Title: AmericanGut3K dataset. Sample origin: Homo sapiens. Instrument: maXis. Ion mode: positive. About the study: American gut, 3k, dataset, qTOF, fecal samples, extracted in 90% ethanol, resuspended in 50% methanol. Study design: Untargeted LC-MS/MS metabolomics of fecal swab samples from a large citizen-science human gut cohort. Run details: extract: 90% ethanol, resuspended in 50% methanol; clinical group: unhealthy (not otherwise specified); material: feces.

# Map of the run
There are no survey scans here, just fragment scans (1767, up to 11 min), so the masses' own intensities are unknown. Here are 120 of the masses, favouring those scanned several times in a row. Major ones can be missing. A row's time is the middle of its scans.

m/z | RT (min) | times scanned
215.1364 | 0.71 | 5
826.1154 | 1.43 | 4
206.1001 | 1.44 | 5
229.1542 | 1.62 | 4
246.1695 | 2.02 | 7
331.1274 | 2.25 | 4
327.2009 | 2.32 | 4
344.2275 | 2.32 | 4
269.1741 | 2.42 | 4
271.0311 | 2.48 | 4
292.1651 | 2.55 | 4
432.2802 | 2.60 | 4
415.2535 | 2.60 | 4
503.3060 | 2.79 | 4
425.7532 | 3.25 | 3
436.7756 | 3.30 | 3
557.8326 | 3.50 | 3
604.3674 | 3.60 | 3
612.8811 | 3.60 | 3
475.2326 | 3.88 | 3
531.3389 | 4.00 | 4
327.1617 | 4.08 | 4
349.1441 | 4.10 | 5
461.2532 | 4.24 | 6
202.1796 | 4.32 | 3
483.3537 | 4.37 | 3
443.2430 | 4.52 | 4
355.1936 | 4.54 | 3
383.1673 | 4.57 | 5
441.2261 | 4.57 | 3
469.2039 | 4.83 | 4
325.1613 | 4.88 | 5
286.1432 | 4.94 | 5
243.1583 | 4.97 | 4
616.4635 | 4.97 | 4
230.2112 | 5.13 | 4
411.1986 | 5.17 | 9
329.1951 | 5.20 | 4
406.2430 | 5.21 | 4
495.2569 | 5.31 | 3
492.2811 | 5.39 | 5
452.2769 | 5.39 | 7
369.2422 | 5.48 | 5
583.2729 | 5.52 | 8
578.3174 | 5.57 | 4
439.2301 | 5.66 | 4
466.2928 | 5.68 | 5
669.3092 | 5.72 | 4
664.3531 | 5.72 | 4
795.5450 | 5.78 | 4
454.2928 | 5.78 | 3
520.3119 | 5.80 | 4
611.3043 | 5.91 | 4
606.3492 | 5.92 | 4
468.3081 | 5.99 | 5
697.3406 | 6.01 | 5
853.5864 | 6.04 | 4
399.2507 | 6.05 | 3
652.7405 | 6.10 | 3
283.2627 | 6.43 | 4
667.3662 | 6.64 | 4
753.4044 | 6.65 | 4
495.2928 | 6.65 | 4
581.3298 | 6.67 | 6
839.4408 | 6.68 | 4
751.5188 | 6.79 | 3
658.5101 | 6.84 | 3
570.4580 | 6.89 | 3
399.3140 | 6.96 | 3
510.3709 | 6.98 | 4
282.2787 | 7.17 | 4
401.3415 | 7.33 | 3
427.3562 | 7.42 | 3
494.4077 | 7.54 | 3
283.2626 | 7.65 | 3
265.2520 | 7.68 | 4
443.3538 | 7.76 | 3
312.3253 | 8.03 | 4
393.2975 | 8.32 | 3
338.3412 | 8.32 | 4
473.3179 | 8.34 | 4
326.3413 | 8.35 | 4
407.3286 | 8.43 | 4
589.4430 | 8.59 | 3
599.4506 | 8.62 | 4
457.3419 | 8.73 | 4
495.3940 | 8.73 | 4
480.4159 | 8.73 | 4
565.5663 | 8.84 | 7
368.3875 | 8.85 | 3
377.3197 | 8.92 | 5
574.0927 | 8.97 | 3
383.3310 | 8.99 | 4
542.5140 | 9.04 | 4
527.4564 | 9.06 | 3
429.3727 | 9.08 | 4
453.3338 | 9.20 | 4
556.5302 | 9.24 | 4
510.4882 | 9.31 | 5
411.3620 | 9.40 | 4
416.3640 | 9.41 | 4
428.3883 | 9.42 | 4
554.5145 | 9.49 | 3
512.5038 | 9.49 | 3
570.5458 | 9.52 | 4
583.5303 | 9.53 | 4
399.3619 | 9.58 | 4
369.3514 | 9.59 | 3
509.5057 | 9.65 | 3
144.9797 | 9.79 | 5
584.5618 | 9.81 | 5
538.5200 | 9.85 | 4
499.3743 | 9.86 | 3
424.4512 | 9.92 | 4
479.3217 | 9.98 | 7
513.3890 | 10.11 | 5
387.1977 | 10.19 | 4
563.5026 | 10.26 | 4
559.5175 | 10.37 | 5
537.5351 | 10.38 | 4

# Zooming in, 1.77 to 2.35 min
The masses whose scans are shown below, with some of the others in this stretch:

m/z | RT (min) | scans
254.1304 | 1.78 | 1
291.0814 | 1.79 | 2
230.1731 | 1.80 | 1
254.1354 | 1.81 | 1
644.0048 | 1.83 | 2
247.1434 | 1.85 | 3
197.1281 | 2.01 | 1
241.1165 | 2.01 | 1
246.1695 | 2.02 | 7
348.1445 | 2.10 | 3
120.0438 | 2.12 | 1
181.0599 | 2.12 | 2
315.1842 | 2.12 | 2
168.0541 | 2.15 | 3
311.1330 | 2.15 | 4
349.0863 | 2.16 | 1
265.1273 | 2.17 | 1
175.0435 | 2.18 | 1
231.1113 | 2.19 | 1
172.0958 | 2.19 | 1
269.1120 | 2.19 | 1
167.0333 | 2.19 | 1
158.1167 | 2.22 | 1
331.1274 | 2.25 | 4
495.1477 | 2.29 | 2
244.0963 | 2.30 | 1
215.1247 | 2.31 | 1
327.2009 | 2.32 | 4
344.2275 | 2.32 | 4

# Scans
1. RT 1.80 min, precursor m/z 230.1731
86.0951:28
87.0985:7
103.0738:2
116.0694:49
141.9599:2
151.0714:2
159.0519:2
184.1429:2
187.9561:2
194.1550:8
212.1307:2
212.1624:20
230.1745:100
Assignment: Tentative composition C12H24NO3+. Estimated probability 0.57.
Assigned peaks: 86.0951 = C5H12N+ (C7H12O3 lost); 116.0694 = C5H10NO2+ (C7H14O lost); 212.1624 = C12H22NO2+ (H2O lost); 230.1745 = C12H24NO3+ precursor

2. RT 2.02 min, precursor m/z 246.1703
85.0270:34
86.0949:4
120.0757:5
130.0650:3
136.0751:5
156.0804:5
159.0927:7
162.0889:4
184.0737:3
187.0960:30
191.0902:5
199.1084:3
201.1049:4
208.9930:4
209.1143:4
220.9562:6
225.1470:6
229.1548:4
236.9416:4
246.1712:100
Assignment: Losses from the precursor: C3H9N to 187.0960. Low-mass fragments fit 86.0949 C5H12N+. Tentative formulas, best first: C12H24NO4+, score 0.33. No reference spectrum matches.

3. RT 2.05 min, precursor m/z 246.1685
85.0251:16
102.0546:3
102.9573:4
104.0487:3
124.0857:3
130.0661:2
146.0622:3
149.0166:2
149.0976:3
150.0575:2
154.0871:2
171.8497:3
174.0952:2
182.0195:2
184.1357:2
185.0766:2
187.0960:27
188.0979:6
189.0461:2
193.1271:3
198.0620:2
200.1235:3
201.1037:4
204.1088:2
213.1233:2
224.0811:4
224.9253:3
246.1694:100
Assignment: Tentative composition C12H24NO4+.

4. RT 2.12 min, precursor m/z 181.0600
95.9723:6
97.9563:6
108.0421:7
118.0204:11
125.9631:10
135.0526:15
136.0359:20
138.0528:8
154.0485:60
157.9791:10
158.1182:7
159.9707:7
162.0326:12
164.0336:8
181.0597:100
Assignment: Ion C8H9N2O3+, likely [M+H]+ of C8H8N2O3; structure open.

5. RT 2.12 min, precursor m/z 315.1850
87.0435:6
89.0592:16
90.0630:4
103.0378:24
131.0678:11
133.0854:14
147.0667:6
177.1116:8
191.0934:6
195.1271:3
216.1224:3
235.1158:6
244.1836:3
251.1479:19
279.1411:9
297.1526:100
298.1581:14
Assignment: Reads as magnesium adduct ion (MgC15H31O3S+). Estimated probability 0.50.

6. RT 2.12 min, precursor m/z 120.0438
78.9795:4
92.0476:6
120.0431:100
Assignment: Tentative composition C7H6NO+. This scan alone may not settle the call.

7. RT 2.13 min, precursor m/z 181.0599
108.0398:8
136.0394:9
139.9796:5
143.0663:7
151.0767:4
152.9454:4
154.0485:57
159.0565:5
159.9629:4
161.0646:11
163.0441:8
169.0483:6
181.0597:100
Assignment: Ion C8H9N2O3+, likely [M+H]+ of C8H8N2O3; structure open. Estimated probability 0.92.
Assigned peaks: 136.0394 = C7H6NO2+ (CH3NO lost); 154.0485 = C7H8NO3+ (HCN lost); 181.0597 = C8H9N2O3+ precursor
Possible structures for C8H8N2O3 [M+H]+ (probability): 2-(2-carbamoyl-4-pyridinyl)acetic acid, NC(=O)c1cc(CC(=O)O)ccn1, p=0.07; 1,4-dihydroquinazoline-4,6,7-triol, Oc1cc2c(cc1O)C(O)N=CN2, p=0.06; not listed, p=0.87

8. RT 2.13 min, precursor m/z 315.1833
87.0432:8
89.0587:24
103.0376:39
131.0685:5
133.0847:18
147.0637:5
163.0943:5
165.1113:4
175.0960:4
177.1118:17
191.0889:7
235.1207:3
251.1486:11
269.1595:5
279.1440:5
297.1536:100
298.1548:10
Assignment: Reads as magnesium adduct ion (MgC15H31O3S+). Estimated probability 0.50.

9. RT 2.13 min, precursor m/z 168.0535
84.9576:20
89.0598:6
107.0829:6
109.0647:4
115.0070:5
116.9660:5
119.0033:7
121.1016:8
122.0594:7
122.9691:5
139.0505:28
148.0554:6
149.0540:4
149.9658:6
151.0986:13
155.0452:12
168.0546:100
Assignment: Low-mass fragments fit 89.0598 C4H9O2+. No confident formula. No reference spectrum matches.

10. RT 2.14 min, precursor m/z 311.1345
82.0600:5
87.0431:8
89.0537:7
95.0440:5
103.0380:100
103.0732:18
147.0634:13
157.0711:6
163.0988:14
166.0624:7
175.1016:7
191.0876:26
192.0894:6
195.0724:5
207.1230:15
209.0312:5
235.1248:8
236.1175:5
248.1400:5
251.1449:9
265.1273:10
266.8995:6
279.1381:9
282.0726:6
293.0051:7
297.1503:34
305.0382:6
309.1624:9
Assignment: Tentative composition C12H23O9+. This scan alone may not settle the call. Estimated probability 0.77.
Assigned peaks: 87.0431 = C4H7O2+; 103.0380 = C4H7O3+; 147.0634 = C6H11O4+ (C6H12O5 lost); 207.1230 = C9H19O5+ (C3H4O4 lost); 265.1273 = C11H21O7+ (CH2O2 lost)

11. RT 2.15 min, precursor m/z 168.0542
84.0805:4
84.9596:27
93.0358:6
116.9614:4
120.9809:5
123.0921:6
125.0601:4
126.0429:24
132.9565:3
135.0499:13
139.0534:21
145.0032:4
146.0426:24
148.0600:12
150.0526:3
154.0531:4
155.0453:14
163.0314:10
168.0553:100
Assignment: Losses from the precursor: C2H2O to 126.0429. No confident formula. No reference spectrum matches.

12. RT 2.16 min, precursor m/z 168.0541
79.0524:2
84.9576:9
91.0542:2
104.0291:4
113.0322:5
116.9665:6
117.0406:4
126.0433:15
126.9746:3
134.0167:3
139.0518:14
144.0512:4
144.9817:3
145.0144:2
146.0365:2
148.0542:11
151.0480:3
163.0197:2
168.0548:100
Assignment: Losses from the precursor: C2H2O to 126.0433. Low-mass fragments fit 91.0542 C7H7+. No confident formula. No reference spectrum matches.

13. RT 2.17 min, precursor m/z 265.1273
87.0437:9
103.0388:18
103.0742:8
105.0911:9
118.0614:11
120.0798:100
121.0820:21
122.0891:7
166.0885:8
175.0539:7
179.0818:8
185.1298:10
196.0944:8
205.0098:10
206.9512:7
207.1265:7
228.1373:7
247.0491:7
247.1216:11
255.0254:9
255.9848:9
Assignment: Low-mass fragments fit 120.0798 C8H10N+, 105.0911 C5H13O2+, 103.0388 C4H7O3+, 87.0437 C4H7O2+. No confident formula. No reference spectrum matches.

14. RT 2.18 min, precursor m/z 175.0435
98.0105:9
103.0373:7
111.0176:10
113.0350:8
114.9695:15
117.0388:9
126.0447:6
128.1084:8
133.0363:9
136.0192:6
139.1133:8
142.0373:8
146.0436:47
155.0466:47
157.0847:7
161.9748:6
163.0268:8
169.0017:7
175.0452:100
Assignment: No confident formula. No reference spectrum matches.

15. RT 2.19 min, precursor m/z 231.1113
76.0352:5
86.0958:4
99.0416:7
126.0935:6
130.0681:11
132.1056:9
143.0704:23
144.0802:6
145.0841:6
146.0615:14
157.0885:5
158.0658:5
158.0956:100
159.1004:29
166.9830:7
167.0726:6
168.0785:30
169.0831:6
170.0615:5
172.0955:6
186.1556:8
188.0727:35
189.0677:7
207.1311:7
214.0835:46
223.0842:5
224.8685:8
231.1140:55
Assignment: Losses from the precursor: NH3 to 214.0835. Low-mass fragments fit 158.0956 C11H12N+, 144.0802 C10H10N+. No confident formula. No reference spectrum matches.

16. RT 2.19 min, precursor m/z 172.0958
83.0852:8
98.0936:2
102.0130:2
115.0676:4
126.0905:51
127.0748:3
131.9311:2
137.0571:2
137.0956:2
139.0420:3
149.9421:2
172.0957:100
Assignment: Ion C8H14NO3+, likely [M+H]+ of C8H13NO3; structure open. This scan alone may not settle the call. Estimated probability 0.90.
Assigned peaks: 83.0852 = C6H11+ (C2H3NO3 lost); 126.0905 = C7H12NO+ (CH2O2 lost); 127.0748 = C7H11O2+ (CH3NO lost); 172.0957 = C8H14NO3+ precursor

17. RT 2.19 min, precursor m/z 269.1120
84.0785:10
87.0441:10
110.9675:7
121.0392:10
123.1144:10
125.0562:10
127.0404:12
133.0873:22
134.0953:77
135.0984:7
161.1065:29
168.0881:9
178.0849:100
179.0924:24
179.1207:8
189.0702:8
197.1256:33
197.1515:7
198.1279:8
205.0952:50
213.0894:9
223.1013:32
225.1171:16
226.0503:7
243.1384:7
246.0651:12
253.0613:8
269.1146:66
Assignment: Losses from the precursor: CH2O2 + H2O to 205.0952. Low-mass fragments fit 161.1065 C10H13N2+, 134.0953 C9H12N+, 87.0441 C4H7O2+. Tentative formulas, best first: C12H17N2O5+, score 0.39. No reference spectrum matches.

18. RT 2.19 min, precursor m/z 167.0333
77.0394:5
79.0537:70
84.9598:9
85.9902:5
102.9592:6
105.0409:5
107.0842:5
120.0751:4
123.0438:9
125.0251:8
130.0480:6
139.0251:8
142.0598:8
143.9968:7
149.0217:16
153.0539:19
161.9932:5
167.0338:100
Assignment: Ion C8H7O4+, likely [M+H]+ of C8H6O4; structure open. Estimated probability 0.87.
Assigned peaks: 79.0537 = C6H7+ (C2O4 lost); 123.0438 = C7H7O2+ (CO2 lost); 149.0217 = C8H5O3+ (H2O lost); 167.0338 = C8H7O4+ precursor
Possible structures for C8H6O4 [M+H]+ (probability): Terephthalic acid, O=C(O)c1ccc(C(=O)O)cc1, p=0.21; Piperonylic Acid, O=C(O)c1ccc2c(c1)OCO2, p=0.05; not listed, p=0.74

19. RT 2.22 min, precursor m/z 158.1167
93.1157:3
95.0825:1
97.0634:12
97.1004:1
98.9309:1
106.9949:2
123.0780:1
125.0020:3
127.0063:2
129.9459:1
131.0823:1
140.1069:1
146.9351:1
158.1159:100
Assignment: Ion C8H16NO2+, likely [M+H]+ of C8H15NO2; structure open. Estimated probability 0.80.
Assigned peaks: 97.0634 = C6H9O+ (C2H7NO lost); 97.1004 = C7H13+ (CH3NO2 lost); 140.1069 = C8H14NO+ (H2O lost); 158.1159 = C8H16NO2+ precursor

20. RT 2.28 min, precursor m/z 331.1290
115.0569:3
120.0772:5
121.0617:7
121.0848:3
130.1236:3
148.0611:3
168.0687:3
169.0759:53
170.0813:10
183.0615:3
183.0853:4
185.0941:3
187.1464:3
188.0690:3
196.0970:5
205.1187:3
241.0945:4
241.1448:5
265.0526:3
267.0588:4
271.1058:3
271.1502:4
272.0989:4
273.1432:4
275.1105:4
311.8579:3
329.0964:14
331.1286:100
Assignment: Losses from the precursor: C6H10O5 to 169.0759. Low-mass fragments fit 121.0848 C5H13O3+. No confident formula. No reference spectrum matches.

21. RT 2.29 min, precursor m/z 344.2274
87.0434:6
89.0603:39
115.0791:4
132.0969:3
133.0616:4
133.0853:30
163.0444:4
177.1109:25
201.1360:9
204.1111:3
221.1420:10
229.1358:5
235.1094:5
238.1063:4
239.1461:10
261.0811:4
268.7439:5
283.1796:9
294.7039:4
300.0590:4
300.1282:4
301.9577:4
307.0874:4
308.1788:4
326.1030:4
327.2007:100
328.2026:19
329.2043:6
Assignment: [M+NH4]+ of C14H30O8, probably heptaethylene glycol, OCCOCCOCCOCCOCCOCCOCCO. Estimated probability 0.89. Class: Organooxygen compounds. This scan alone may not settle the call.
Assigned peaks: 87.0434 = C4H7O2+; 89.0603 = C4H9O2+ (piece *CCOCCO); 133.0853 = C6H13O3+ (piece *CCOCCOCCO); 177.1109 = C8H17O4+ (piece *CCOCCOCCOCCO); 239.1461 = C10H23O6+ (piece *OCCOCCOCCOCCOCCO); 327.2007 = C14H31O8+ (NH3 lost)
Possible structures for C14H30O8 [M+NH4]+ (probability): heptaethylene glycol, OCCOCCOCCOCCOCCOCCOCCO, p=0.89; not listed, p=0.11

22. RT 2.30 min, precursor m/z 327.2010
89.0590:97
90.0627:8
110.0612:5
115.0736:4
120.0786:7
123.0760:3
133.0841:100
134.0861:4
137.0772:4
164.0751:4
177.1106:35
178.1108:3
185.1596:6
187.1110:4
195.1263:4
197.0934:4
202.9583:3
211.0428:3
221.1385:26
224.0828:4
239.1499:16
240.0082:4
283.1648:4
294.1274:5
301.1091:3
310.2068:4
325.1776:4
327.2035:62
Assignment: Elutes with scan 21, and together they fit one molecule, C14H30O8, as [M+NH4]+ there and [M+H]+ here. Going by this scan only: Tentative formulas, best first: C14H31O8+, score 0.56. Top candidate: [M+H]+ of C14H30O8. If C14H31O8+: assigned product ions: 221.1385 C10H21O5+, 177.1106 C8H17O4+, 133.0841 C6H13O3+, 89.0590 C4H9O2+. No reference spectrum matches.

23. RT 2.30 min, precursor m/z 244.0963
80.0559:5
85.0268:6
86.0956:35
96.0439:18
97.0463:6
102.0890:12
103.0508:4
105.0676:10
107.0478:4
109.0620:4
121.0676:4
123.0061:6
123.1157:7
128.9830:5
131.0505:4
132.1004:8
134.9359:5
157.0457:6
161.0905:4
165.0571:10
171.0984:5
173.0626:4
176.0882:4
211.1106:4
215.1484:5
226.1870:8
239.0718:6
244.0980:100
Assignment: Low-mass fragments fit 86.0956 C5H12N+. No confident formula. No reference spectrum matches.

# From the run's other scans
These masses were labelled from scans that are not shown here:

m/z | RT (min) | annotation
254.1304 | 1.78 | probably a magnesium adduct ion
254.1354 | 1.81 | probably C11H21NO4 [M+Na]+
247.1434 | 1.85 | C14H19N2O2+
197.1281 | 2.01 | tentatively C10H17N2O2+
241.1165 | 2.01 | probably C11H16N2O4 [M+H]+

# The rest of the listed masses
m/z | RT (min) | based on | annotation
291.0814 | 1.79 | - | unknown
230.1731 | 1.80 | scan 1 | tentatively C12H24NO3+
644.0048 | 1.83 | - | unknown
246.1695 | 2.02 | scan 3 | tentatively C12H24NO4+
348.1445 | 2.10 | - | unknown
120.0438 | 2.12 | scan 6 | tentatively C7H6NO+
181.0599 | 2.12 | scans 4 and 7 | probably C8H8N2O3 [M+H]+
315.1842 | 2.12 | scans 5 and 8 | probably a magnesium adduct ion
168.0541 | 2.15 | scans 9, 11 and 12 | unknown
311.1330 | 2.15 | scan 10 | tentatively C12H23O9+
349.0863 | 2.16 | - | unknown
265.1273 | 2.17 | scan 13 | unknown
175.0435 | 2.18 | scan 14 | unknown
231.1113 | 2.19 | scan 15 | unknown
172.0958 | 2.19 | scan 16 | probably C8H13NO3 [M+H]+
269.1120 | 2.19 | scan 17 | unknown
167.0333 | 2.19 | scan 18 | probably C8H6O4 [M+H]+
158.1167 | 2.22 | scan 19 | probably C8H15NO2 [M+H]+
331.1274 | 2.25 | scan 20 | unknown
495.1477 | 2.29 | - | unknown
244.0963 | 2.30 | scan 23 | unknown
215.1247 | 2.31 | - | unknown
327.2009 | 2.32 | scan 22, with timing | probably [M+H]+ of the molecule that gives 344.2275 (likely heptaethylene glycol), usually a lab contaminant
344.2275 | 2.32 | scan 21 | likely heptaethylene glycol, C14H30O8 [M+NH4]+, usually a lab contaminant

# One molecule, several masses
- At 2.32 min, 2 masses probably come from one molecule, likely heptaethylene glycol (C14H30O8), usually a lab contaminant: 344.2275 [M+NH4]+ and 327.2009 [M+H]+.